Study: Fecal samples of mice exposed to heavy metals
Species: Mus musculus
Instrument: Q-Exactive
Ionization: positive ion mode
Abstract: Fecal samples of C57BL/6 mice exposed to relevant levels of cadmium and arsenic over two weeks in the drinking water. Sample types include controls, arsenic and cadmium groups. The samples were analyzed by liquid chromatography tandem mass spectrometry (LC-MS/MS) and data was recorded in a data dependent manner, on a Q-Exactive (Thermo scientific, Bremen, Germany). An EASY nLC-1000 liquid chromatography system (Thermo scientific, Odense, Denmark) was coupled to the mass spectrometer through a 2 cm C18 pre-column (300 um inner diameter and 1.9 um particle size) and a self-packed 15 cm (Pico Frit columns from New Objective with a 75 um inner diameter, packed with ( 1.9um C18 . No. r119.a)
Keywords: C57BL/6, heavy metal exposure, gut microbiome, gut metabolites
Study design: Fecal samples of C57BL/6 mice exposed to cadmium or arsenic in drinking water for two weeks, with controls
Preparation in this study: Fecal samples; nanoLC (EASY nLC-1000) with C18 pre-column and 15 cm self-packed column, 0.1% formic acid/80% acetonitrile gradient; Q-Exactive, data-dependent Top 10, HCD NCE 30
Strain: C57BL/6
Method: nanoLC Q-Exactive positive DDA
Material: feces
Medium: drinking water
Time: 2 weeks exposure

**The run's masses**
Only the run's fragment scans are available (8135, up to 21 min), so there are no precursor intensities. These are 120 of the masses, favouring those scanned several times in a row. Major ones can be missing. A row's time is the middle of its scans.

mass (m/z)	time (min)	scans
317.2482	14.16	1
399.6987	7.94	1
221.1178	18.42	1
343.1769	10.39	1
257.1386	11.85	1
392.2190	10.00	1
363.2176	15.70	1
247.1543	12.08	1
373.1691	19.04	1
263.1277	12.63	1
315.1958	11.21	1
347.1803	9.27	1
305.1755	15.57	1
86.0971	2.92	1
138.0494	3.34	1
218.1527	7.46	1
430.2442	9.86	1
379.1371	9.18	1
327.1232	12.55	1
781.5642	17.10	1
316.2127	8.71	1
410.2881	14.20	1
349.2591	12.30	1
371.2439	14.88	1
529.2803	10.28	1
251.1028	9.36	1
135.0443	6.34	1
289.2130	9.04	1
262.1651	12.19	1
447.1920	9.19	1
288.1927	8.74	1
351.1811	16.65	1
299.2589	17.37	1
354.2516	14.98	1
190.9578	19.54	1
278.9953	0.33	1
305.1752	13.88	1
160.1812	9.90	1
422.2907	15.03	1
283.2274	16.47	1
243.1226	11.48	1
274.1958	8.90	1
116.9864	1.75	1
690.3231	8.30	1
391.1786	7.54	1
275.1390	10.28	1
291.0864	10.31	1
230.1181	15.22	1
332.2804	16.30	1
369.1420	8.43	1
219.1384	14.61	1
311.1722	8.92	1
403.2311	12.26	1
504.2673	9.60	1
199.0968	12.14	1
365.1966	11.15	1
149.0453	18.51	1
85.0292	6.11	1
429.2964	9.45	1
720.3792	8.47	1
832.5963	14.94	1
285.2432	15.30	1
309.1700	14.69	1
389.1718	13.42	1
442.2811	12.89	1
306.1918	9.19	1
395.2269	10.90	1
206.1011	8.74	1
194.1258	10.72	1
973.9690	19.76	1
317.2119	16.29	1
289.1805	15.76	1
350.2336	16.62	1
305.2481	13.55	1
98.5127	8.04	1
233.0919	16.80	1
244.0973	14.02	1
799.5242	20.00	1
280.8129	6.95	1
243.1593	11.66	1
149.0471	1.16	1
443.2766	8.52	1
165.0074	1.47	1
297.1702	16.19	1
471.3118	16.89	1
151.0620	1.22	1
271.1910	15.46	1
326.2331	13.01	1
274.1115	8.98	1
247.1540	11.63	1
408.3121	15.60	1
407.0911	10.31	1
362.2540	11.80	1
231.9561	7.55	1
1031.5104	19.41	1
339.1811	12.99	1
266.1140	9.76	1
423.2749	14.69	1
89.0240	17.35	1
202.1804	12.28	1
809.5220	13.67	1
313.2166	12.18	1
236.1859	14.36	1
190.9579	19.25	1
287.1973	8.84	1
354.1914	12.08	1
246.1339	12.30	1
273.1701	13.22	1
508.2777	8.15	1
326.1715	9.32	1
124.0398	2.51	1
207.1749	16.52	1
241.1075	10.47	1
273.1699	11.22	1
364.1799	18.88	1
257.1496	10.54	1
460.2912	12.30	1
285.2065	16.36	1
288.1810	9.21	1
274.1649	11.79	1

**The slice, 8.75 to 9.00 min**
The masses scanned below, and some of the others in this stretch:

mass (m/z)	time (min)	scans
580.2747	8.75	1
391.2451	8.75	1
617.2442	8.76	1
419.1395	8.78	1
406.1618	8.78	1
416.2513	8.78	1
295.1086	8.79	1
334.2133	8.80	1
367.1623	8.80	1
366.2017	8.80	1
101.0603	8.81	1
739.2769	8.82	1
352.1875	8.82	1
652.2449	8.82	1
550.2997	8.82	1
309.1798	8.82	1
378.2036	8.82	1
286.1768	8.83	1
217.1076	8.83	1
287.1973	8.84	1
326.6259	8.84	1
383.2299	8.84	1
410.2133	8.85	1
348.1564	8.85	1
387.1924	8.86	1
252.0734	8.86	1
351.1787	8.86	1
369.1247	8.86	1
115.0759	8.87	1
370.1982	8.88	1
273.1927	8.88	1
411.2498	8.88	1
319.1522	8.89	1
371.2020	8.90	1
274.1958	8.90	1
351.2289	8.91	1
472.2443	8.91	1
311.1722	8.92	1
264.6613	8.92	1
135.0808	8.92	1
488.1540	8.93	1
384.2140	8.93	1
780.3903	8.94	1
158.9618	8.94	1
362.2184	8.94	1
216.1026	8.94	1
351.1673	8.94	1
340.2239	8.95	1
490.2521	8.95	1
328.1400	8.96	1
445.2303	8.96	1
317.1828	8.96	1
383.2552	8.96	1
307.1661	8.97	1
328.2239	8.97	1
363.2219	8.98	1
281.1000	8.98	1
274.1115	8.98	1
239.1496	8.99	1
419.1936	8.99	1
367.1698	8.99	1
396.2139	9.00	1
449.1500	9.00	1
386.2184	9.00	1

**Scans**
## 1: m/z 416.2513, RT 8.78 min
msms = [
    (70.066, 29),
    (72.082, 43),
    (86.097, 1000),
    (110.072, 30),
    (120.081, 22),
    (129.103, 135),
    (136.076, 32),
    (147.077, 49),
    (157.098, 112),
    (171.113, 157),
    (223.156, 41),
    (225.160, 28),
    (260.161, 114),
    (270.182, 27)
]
Likely formula C18H33N5O6 ([M+H]+, ion C18H34N5O6+). Likely class: Polypeptides.
Peak assignments: 72.082 C4H10N+; 86.097 C5H12N+; 129.103 C6H13N2O+; 147.077 C5H11N2O3+; 157.098 C7H13N2O2+; 171.113 C8H15N2O2+; 260.161 C11H22N3O4+

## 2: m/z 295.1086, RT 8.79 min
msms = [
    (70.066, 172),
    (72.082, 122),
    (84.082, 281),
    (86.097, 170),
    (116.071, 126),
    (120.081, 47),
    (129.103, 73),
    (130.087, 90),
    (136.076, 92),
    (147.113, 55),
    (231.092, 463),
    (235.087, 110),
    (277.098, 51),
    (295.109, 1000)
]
Tentative composition C17H15N2O3+.
Peak assignments: 70.066 C4H8N+; 120.081 C8H10N+; 136.076 C8H10NO+; 231.092 C16H11N2+ (CH2O2 + H2O lost); 235.087 C15H11N2O+ (C2H4O2 lost); 277.098 C17H13N2O2+ (H2O lost); 295.109 C17H15N2O3+ precursor

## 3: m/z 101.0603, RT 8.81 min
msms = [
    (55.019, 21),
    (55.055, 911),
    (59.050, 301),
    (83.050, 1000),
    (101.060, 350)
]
Likely formula C5H8O2 ([M+H]+, ion C5H9O2+). Likely class: Lactones.
Peak assignments: 55.055 C4H7+ (CH2O2 lost); 59.050 C3H7O+ (C2H2O lost); 83.050 C5H7O+ (H2O lost); 101.060 C5H9O2+ precursor
Chance of each structure for C5H8O2 [M+H]+: 5-valerolactone, O=C1CCCCO1 0.24; pent-2-enoic acid, CCC=CC(=O)O 0.09; 4-ethyloxetan-2-one, CCC1CC(=O)O1 0.05; other 0.62

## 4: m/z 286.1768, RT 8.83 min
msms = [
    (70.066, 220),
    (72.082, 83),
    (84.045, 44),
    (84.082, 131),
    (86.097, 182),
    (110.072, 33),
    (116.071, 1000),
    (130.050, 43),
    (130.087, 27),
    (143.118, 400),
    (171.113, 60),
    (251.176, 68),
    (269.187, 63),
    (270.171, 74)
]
Likely formula C13H23N3O4 ([M+H]+, ion C13H24N3O4+). Likely class: Carboxylic acids and derivatives.
Peak assignments: 70.066 C4H8N+; 72.082 C4H10N+; 84.045 C4H6NO+; 84.082 C5H10N+; 86.097 C5H12N+; 116.071 C5H10NO2+; 130.050 C5H8NO3+; 143.118 C7H15N2O+; 171.113 C8H15N2O2+
Chance of each structure for C13H23N3O4 [M+H]+: Ala-Val-Pro, CC(N)C(=O)NC(C(=O)N1CCCC1C(=O)O)C(C)C 0.51; Val-Ala-Pro, CC(NC(=O)C(N)C(C)C)C(=O)N1CCCC1C(=O)O 0.04; CC(C)CC(N)C(=O)NCC(=O)N1CCCC1C(=O)O 0.04; other 0.41

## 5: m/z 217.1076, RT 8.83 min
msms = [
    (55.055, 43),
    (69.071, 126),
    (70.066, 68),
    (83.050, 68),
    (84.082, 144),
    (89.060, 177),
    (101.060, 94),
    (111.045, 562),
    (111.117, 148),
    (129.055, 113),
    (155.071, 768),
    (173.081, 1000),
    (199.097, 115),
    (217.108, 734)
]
C10H17O5+ fits the precursor's mass; [M+H]+ of C10H16O5. Structure not assigned.
Peak assignments: 55.055 C4H7+; 69.071 C5H9+; 83.050 C5H7O+; 89.060 C4H9O2+; 101.060 C5H9O2+; 111.045 C6H7O2+; 111.117 C8H15+; 129.055 C6H9O3+ (C4H8O2 lost); 155.071 C8H11O3+ (C2H6O2 lost); 173.081 C8H13O4+ (C2H4O lost); 199.097 C10H15O4+ (H2O lost); 217.108 C10H17O5+ precursor

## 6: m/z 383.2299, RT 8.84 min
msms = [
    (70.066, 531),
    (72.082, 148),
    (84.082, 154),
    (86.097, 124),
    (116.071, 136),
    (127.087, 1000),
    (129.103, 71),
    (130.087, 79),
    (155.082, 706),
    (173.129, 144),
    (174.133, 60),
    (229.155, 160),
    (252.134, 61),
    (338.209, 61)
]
Likely formula C18H30N4O5 ([M+H]+, ion C18H31N4O5+). Likely class: Polypeptides.
Peak assignments: 70.066 C4H8N+; 72.082 C4H10N+; 84.082 C5H10N+; 86.097 C5H12N+; 116.071 C5H10NO2+; 127.087 C6H11N2O+; 129.103 C6H13N2O+; 130.087 C6H12NO2+; 155.082 C7H11N2O2+; 173.129 C8H17N2O2+; 229.155 C11H21N2O3+; 252.134 C12H18N3O3+; 338.209 C17H28N3O4+ (CH3NO lost)

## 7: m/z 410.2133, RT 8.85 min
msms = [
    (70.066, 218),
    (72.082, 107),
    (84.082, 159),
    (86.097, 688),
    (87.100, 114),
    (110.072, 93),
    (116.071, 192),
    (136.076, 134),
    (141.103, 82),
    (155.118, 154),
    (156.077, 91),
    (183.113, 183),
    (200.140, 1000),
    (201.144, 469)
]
By mass alone: 156.077 C6H10N3O2+, 136.076 C8H10NO+, 116.071 C5H10NO2+, 110.072 C5H8N3+, 86.097 C5H12N+, 84.082 C5H10N+, 72.082 C4H10N+, 70.066 C4H8N+. No formula scored well. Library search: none.

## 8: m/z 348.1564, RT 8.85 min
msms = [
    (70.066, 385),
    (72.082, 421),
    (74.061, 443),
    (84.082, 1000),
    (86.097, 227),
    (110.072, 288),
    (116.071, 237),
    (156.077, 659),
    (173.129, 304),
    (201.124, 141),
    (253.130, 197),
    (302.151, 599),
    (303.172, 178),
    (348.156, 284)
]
Formula C17H21N3O5 ([M+H]+), rings plus double bonds: 9. No structure assigned.
Peak assignments: 70.066 C4H8N+; 72.082 C4H10N+; 74.061 C3H8NO+; 84.082 C5H10N+; 86.097 C5H12N+; 110.072 C5H8N3+; 116.071 C5H10NO2+; 156.077 C6H10N3O2+; 173.129 C8H17N2O2+; 201.124 C9H17N2O3+; 302.151 C16H20N3O3+ (CH2O2 lost); 348.156 C17H22N3O5+ precursor

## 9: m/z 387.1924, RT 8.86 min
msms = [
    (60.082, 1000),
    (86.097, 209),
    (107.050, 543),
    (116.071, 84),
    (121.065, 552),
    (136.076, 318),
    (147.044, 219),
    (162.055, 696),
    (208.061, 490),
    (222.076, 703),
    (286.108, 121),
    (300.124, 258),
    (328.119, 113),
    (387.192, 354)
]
Likely formula C21H27N2O5 ([M]+, ion C21H27N2O5+). Likely class: Carboxylic acids and derivatives.
Peak assignments: 60.082 C3H10N+; 86.097 C5H12N+; 107.050 C7H7O+; 116.071 C5H10NO2+; 121.065 C8H9O+; 136.076 C8H10NO+; 147.044 C9H7O2+; 162.055 C9H8NO2+; 208.061 C10H10NO4+; 222.076 C11H12NO4+; 286.108 C16H16NO4+; 300.124 C17H18NO4+ (C4H9NO lost); 328.119 C18H18NO5+ (C3H9N lost); 387.192 C21H27N2O5+ precursor
Chance of each structure for C21H27N2O5 [M]+: C[N+](C)(C)C(Cc1ccc(O)cc1)C(=O)NC(Cc1ccc(O)cc1)C(=O)O (in silico) 0.22; other 0.78

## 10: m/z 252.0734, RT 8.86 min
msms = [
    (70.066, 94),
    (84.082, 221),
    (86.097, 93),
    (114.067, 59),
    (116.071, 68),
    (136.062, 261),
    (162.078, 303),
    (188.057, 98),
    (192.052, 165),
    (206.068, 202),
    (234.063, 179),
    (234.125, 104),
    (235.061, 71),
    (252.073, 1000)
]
Composition C9H10N5O4+; not identified further. Likely class: Carboxylic acids and derivatives.
Peak assignments: 136.062 C5H6N5+; 162.078 C7H8N5+ (C2H2O4 lost); 188.057 C8H6N5O+ (CH2O2 + H2O lost); 192.052 C7H6N5O2+ (C2H4O2 lost); 206.068 C8H8N5O2+ (CH2O2 lost); 234.063 C9H8N5O3+ (H2O lost); 252.073 C9H10N5O4+ precursor

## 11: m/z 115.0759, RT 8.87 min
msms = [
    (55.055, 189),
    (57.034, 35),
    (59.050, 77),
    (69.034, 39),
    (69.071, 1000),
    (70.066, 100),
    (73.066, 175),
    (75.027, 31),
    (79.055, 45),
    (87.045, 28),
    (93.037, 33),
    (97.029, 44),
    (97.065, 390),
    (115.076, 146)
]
Likely formula C6H10O2 ([M+H]+, ion C6H11O2+). Likely class: Lactones.
Peak assignments: 55.055 C4H7+ (C2H4O2 lost); 59.050 C3H7O+ (C3H4O lost); 69.071 C5H9+ (CH2O2 lost); 73.066 C4H9O+ (C2H2O lost); 79.055 C6H7+ (2 H2O lost); 97.065 C6H9O+ (H2O lost); 115.076 C6H11O2+ precursor

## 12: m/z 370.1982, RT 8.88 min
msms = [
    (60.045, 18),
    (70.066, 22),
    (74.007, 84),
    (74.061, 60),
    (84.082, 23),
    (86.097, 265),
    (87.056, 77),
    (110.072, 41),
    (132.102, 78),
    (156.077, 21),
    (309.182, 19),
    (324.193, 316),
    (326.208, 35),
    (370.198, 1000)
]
Tentative composition C17H28N3O6+. Another ion of the same compound would help confirm this.
Peak assignments: 60.045 C2H6NO+; 70.066 C4H8N+; 74.061 C3H8NO+; 84.082 C5H10N+; 86.097 C5H12N+; 87.056 C3H7N2O+; 110.072 C5H8N3+; 132.102 C6H14NO2+; 156.077 C6H10N3O2+; 309.182 C16H25N2O4+ (CH3NO2 lost); 324.193 C16H26N3O4+ (CH2O2 lost); 326.208 C16H28N3O4+ (CO2 lost); 370.198 C17H28N3O6+ precursor

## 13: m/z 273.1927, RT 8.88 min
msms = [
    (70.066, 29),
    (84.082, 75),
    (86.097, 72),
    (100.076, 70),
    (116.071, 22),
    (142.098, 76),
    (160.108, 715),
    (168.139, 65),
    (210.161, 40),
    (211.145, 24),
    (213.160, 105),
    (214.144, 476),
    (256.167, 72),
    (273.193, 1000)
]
Likely formula C12H24N4O3 ([M+H]+, ion C12H25N4O3+). Likely class: Carboxylic acids and derivatives.
Peak assignments: 70.066 C4H8N+; 84.082 C5H10N+; 86.097 C5H12N+; 100.076 C5H10NO+; 142.098 C6H12N3O+; 160.108 C6H14N3O2+; 168.139 C10H18NO+; 210.161 C11H20N3O+ (CH5NO2 lost); 213.160 C11H21N2O2+ (CH4N2O lost); 214.144 C11H20NO3+ (CH5N3 lost); 256.167 C12H22N3O3+ (NH3 lost); 273.193 C12H25N4O3+ precursor
Chance of each structure for C12H24N4O3 [M+H]+: CCC(C)C(NC(=O)CCCCNC(=N)N)C(=O)O (in silico) 0.18; CC(C)CC(NC(=O)CCCCNC(=N)N)C(=O)O (in silico) 0.04; other 0.78

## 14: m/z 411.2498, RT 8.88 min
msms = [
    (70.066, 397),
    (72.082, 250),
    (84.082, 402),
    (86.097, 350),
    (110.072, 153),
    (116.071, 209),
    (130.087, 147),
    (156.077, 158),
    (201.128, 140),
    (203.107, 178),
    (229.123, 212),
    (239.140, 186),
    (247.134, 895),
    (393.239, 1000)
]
Level 4: C21H34N2O6 | [M+H]+.
Peak assignments: 70.066 C4H8N+; 72.082 C4H10N+; 84.082 C5H10N+; 86.097 C5H12N+; 116.071 C5H10NO2+; 130.087 C6H12NO2+; 201.128 C14H17O+; 203.107 C13H15O2+; 239.140 C12H19N2O3+; 247.134 C15H19O3+; 393.239 C21H33N2O5+ (H2O lost)

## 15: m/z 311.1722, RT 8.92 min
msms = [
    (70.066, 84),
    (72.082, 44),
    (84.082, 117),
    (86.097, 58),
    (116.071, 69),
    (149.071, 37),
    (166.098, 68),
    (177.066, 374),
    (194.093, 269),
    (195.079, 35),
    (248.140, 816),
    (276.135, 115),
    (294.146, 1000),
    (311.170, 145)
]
Composition C14H23N4O4+; not identified further.
Peak assignments: 70.066 C4H8N+; 72.082 C4H10N+; 84.082 C5H10N+; 86.097 C5H12N+; 116.071 C5H10NO2+; 166.098 C8H12N3O+; 177.066 C9H9N2O2+; 194.093 C9H12N3O2+; 248.140 C13H18N3O2+ (CH5NO2 lost); 276.135 C14H18N3O3+ (H2O + NH3 lost); 294.146 C14H20N3O4+ (NH3 lost); 311.170 C14H23N4O4+ precursor

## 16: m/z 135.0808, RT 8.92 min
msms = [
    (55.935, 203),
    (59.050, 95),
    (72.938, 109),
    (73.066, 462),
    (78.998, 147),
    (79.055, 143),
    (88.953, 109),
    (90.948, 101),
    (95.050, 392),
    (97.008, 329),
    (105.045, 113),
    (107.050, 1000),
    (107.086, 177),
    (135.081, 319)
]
Composition C9H11O+; not identified further.
Peak assignments: 59.050 C3H7O+ (C6H4 lost); 79.055 C6H7+ (C3H4O lost); 95.050 C6H7O+ (C3H4 lost); 107.050 C7H7O+ (C2H4 lost); 107.086 C8H11+ (CO lost); 135.081 C9H11O+ precursor

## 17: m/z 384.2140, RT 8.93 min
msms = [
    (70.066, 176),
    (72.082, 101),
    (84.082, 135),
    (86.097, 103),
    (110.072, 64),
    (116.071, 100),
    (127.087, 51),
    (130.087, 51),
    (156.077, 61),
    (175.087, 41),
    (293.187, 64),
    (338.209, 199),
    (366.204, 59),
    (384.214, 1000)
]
Likely formula C18H29N3O6 ([M+H]+, ion C18H30N3O6+).
Peak assignments: 70.066 C4H8N+; 72.082 C4H10N+; 84.082 C5H10N+; 86.097 C5H12N+; 110.072 C5H8N3+; 116.071 C5H10NO2+; 127.087 C6H11N2O+; 130.087 C6H12NO2+; 156.077 C6H10N3O2+; 175.087 C10H11N2O+; 293.187 C16H25N2O3+ (C2H5NO3 lost); 338.209 C17H28N3O4+ (CH2O2 lost); 366.204 C18H28N3O5+ (H2O lost); 384.214 C18H30N3O6+ precursor
Chance of each structure for C18H29N3O6 [M+H]+: CCCNC(=O)C1OC1C(=O)NC(C(=O)N1CCCC1C(=O)O)C(C)CC 0.15; other 0.85

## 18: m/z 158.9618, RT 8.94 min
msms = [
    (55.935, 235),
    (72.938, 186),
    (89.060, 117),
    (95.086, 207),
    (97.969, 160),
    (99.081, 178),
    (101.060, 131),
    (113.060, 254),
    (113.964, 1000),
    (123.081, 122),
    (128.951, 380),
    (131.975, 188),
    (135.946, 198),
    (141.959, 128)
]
Likely salt cluster ion.

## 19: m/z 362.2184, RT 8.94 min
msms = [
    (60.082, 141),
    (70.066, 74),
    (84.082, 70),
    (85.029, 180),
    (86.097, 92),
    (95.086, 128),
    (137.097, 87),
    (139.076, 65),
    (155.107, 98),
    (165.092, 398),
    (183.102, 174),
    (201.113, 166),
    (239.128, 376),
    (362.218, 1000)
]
Probably CAR 10:1;O3, C17H31NO7, as [M+H]+.
Peak assignments: 60.082 C3H10N+; 70.066 C4H8N+; 84.082 C5H10N+; 85.029 C4H5O2+; 86.097 C5H12N+; 95.086 C7H11+; 137.097 C9H13O+; 139.076 C8H11O2+; 155.107 C9H15O2+; 165.092 C10H13O2+; 183.102 C10H15O3+; 201.113 C10H17O4+; 362.218 C17H32NO7+ precursor

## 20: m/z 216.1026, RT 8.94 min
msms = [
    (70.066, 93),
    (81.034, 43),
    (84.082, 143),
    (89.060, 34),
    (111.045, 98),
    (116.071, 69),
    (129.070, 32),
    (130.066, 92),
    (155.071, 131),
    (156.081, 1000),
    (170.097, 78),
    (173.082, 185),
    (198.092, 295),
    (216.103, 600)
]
Composition C13H14NO2+; not identified further.
Peak assignments: 70.066 C4H8N+; 81.034 C5H5O+; 84.082 C5H10N+; 111.045 C6H7O2+; 116.071 C5H10NO2+; 130.066 C9H8N+ (C4H6O2 lost); 156.081 C11H10N+ (C2H4O2 lost); 170.097 C12H12N+ (CH2O2 lost); 198.092 C13H12NO+ (H2O lost); 216.103 C13H14NO2+ precursor

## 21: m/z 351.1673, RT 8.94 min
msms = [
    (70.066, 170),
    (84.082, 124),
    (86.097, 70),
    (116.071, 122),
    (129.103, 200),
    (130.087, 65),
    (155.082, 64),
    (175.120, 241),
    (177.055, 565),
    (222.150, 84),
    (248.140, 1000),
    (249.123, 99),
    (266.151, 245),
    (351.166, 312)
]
Likely formula C16H22N4O5 ([M+H]+, ion C16H23N4O5+).
Peak assignments: 70.066 C4H8N+; 84.082 C5H10N+; 86.097 C5H12N+; 116.071 C5H10NO2+; 129.103 C6H13N2O+; 130.087 C6H12NO2+; 155.082 C7H11N2O2+; 175.120 C6H15N4O2+; 177.055 C10H9O3+; 222.150 C13H20NO2+; 248.140 C13H18N3O2+; 266.151 C13H20N3O3+ (C3H3NO2 lost); 351.166 C16H23N4O5+ precursor

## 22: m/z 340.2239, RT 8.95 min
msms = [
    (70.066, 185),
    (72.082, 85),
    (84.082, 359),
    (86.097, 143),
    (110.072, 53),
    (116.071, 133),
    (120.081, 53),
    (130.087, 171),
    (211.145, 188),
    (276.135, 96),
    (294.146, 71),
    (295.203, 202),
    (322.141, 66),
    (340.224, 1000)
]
Tentative composition C17H30N3O4+. Another ion of the same compound would help confirm this.
Peak assignments: 70.066 C4H8N+; 72.082 C4H10N+; 84.082 C5H10N+; 86.097 C5H12N+; 110.072 C5H8N3+; 116.071 C5H10NO2+; 120.081 C8H10N+; 130.087 C6H12NO2+; 211.145 C11H19N2O2+; 295.203 C16H27N2O3+ (CH3NO lost); 340.224 C17H30N3O4+ precursor

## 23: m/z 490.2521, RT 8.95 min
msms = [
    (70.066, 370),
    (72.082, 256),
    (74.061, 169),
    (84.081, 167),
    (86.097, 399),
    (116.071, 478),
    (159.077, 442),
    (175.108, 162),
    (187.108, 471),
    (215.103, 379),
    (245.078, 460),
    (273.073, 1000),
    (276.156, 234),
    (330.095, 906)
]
Likely formula C20H35N5O9 ([M+H]+, ion C20H36N5O9+). Likely class: Polypeptides.
Peak assignments: 70.066 C4H8N+; 72.082 C4H10N+; 74.061 C3H8NO+; 84.081 C5H10N+; 86.097 C5H12N+; 116.071 C5H10NO2+; 159.077 C6H11N2O3+; 175.108 C7H15N2O3+; 187.108 C8H15N2O3+; 215.103 C9H15N2O4+; 245.078 C9H13N2O6+; 273.073 C10H13N2O7+; 276.156 C11H22N3O5+; 330.095 C12H16N3O8+

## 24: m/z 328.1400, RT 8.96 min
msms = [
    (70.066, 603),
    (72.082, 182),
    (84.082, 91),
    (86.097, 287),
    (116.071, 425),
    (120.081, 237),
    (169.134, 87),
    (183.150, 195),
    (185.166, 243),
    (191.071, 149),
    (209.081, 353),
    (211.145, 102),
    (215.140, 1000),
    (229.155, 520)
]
Composition C15H22NO7+; not identified further. A better scan would help confirm this.
Peak assignments: 70.066 C4H8N+; 72.082 C4H10N+; 84.082 C5H10N+; 86.097 C5H12N+; 116.071 C5H10NO2+; 120.081 C8H10N+; 191.071 C11H11O3+; 209.081 C11H13O4+

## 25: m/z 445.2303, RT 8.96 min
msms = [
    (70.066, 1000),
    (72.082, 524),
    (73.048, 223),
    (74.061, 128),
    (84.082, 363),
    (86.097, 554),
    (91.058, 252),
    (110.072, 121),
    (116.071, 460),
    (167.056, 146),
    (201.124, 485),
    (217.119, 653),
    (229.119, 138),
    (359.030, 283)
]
Likely formula C19H32N4O8 ([M+H]+, ion C19H33N4O8+). Likely class: Polypeptides.
Peak assignments: 70.066 C4H8N+; 72.082 C4H10N+; 74.061 C3H8NO+; 84.082 C5H10N+; 86.097 C5H12N+; 110.072 C5H8N3+; 116.071 C5H10NO2+; 201.124 C9H17N2O3+; 217.119 C9H17N2O4+; 229.119 C10H17N2O4+

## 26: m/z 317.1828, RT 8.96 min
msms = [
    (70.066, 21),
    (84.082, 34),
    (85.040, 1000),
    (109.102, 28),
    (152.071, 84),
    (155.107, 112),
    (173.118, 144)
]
Formula only (level 4): C13H24N4O5, [M+H]+.
Peak assignments: 85.040 C3H5N2O+; 152.071 C8H10NO2+; 155.107 C9H15O2+; 173.118 C9H17O3+

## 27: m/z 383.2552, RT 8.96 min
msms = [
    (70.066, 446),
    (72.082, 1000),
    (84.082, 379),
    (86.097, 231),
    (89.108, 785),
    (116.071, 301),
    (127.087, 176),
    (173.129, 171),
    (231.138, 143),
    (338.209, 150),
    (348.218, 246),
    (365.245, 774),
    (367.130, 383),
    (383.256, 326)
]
Likely formula C20H34N2O5 ([M+H]+, ion C20H35N2O5+).
Peak assignments: 70.066 C4H8N+; 72.082 C4H10N+; 84.082 C5H10N+; 86.097 C5H12N+; 89.108 C4H13N2+; 116.071 C5H10NO2+; 127.087 C6H11N2O+; 173.129 C8H17N2O2+; 348.218 C20H30NO4+ (H2O + NH3 lost); 365.245 C20H33N2O4+ (H2O lost); 383.256 C20H35N2O5+ precursor

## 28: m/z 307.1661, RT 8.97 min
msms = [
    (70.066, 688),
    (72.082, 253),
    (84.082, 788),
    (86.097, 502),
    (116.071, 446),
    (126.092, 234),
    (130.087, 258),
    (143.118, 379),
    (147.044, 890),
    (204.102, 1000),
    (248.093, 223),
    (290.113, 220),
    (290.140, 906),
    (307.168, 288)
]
Tentative composition C16H23N2O4+.
Peak assignments: 70.066 C4H8N+; 72.082 C4H10N+; 84.082 C5H10N+; 86.097 C5H12N+; 116.071 C5H10NO2+; 126.092 C7H12NO+; 130.087 C6H12NO2+; 143.118 C7H15N2O+; 147.044 C9H7O2+; 204.102 C12H14NO2+; 248.093 C13H14NO4+ (C3H9N lost); 290.140 C16H20NO4+ (NH3 lost); 307.168 C16H23N2O4+ precursor

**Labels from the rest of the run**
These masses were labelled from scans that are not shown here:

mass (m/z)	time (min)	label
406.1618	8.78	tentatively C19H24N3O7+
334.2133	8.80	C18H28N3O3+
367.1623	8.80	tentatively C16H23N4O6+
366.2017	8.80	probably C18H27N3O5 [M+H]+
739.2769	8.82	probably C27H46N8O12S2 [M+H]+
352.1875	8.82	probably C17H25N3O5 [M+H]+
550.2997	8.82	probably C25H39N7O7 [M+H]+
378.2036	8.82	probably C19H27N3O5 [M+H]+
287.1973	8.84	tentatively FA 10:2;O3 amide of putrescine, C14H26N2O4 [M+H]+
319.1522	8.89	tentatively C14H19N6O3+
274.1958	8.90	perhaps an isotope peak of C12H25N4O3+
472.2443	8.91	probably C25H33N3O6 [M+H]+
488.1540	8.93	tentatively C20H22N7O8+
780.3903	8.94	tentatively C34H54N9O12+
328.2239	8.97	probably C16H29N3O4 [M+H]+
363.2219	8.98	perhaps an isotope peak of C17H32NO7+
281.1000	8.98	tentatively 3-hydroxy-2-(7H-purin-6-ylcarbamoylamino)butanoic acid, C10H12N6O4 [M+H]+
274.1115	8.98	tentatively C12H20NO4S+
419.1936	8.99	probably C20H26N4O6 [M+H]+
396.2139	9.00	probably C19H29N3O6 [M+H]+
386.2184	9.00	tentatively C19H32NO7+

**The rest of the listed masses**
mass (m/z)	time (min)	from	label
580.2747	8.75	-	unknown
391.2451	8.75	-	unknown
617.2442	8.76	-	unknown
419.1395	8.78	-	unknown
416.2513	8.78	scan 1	probably C18H33N5O6 [M+H]+
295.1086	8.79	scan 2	tentatively C17H15N2O3+
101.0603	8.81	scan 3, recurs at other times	probably C5H8O2 [M+H]+ (perhaps background, or a peak's tail)
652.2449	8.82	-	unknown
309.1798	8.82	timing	probably [M+Na]+ of the molecule that gives 287.1973 (tentatively FA 10:2;O3 amide of putrescine)
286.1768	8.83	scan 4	probably C13H23N3O4 [M+H]+
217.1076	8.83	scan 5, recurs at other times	probably C10H16O5 [M+H]+ (perhaps background, or a peak's tail)
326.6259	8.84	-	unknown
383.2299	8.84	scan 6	probably C18H30N4O5 [M+H]+
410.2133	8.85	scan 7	unknown
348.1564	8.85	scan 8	probably C17H21N3O5 [M+H]+
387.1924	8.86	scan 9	probably C21H27N2O5 [M]+
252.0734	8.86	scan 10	C9H10N5O4+
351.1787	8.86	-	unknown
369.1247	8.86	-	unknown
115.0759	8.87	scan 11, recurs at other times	probably C6H10O2 [M+H]+ (perhaps background, or a peak's tail)
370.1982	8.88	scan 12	tentatively C17H28N3O6+
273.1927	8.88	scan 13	probably C12H24N4O3 [M+H]+
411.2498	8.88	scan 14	probably C21H34N2O6 [M+H]+
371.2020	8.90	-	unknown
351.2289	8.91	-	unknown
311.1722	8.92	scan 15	C14H23N4O4+
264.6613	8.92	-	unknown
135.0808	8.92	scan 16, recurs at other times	C9H11O+ (perhaps background, or a peak's tail)
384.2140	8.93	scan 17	probably C18H29N3O6 [M+H]+
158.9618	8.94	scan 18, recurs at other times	probably a salt cluster ion (perhaps background, or a peak's tail)
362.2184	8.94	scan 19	likely CAR 10:1;O3, C17H31NO7 [M+H]+
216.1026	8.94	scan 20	C13H14NO2+
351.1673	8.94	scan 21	probably C16H22N4O5 [M+H]+
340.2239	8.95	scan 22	tentatively C17H30N3O4+
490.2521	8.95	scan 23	probably C20H35N5O9 [M+H]+
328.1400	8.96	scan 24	probably C15H22NO7+
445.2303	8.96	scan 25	probably C19H32N4O8 [M+H]+
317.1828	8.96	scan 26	probably C13H24N4O5 [M+H]+
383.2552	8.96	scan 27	probably C20H34N2O5 [M+H]+
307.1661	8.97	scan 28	tentatively C16H23N2O4+
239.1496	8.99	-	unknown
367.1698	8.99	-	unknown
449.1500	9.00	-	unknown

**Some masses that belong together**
- At 8.84 min, 2 masses probably come from one molecule, tentatively FA 10:2;O3 amide of putrescine (C14H26N2O4): 287.1973 [M+H]+ and 309.1798 [M+Na]+.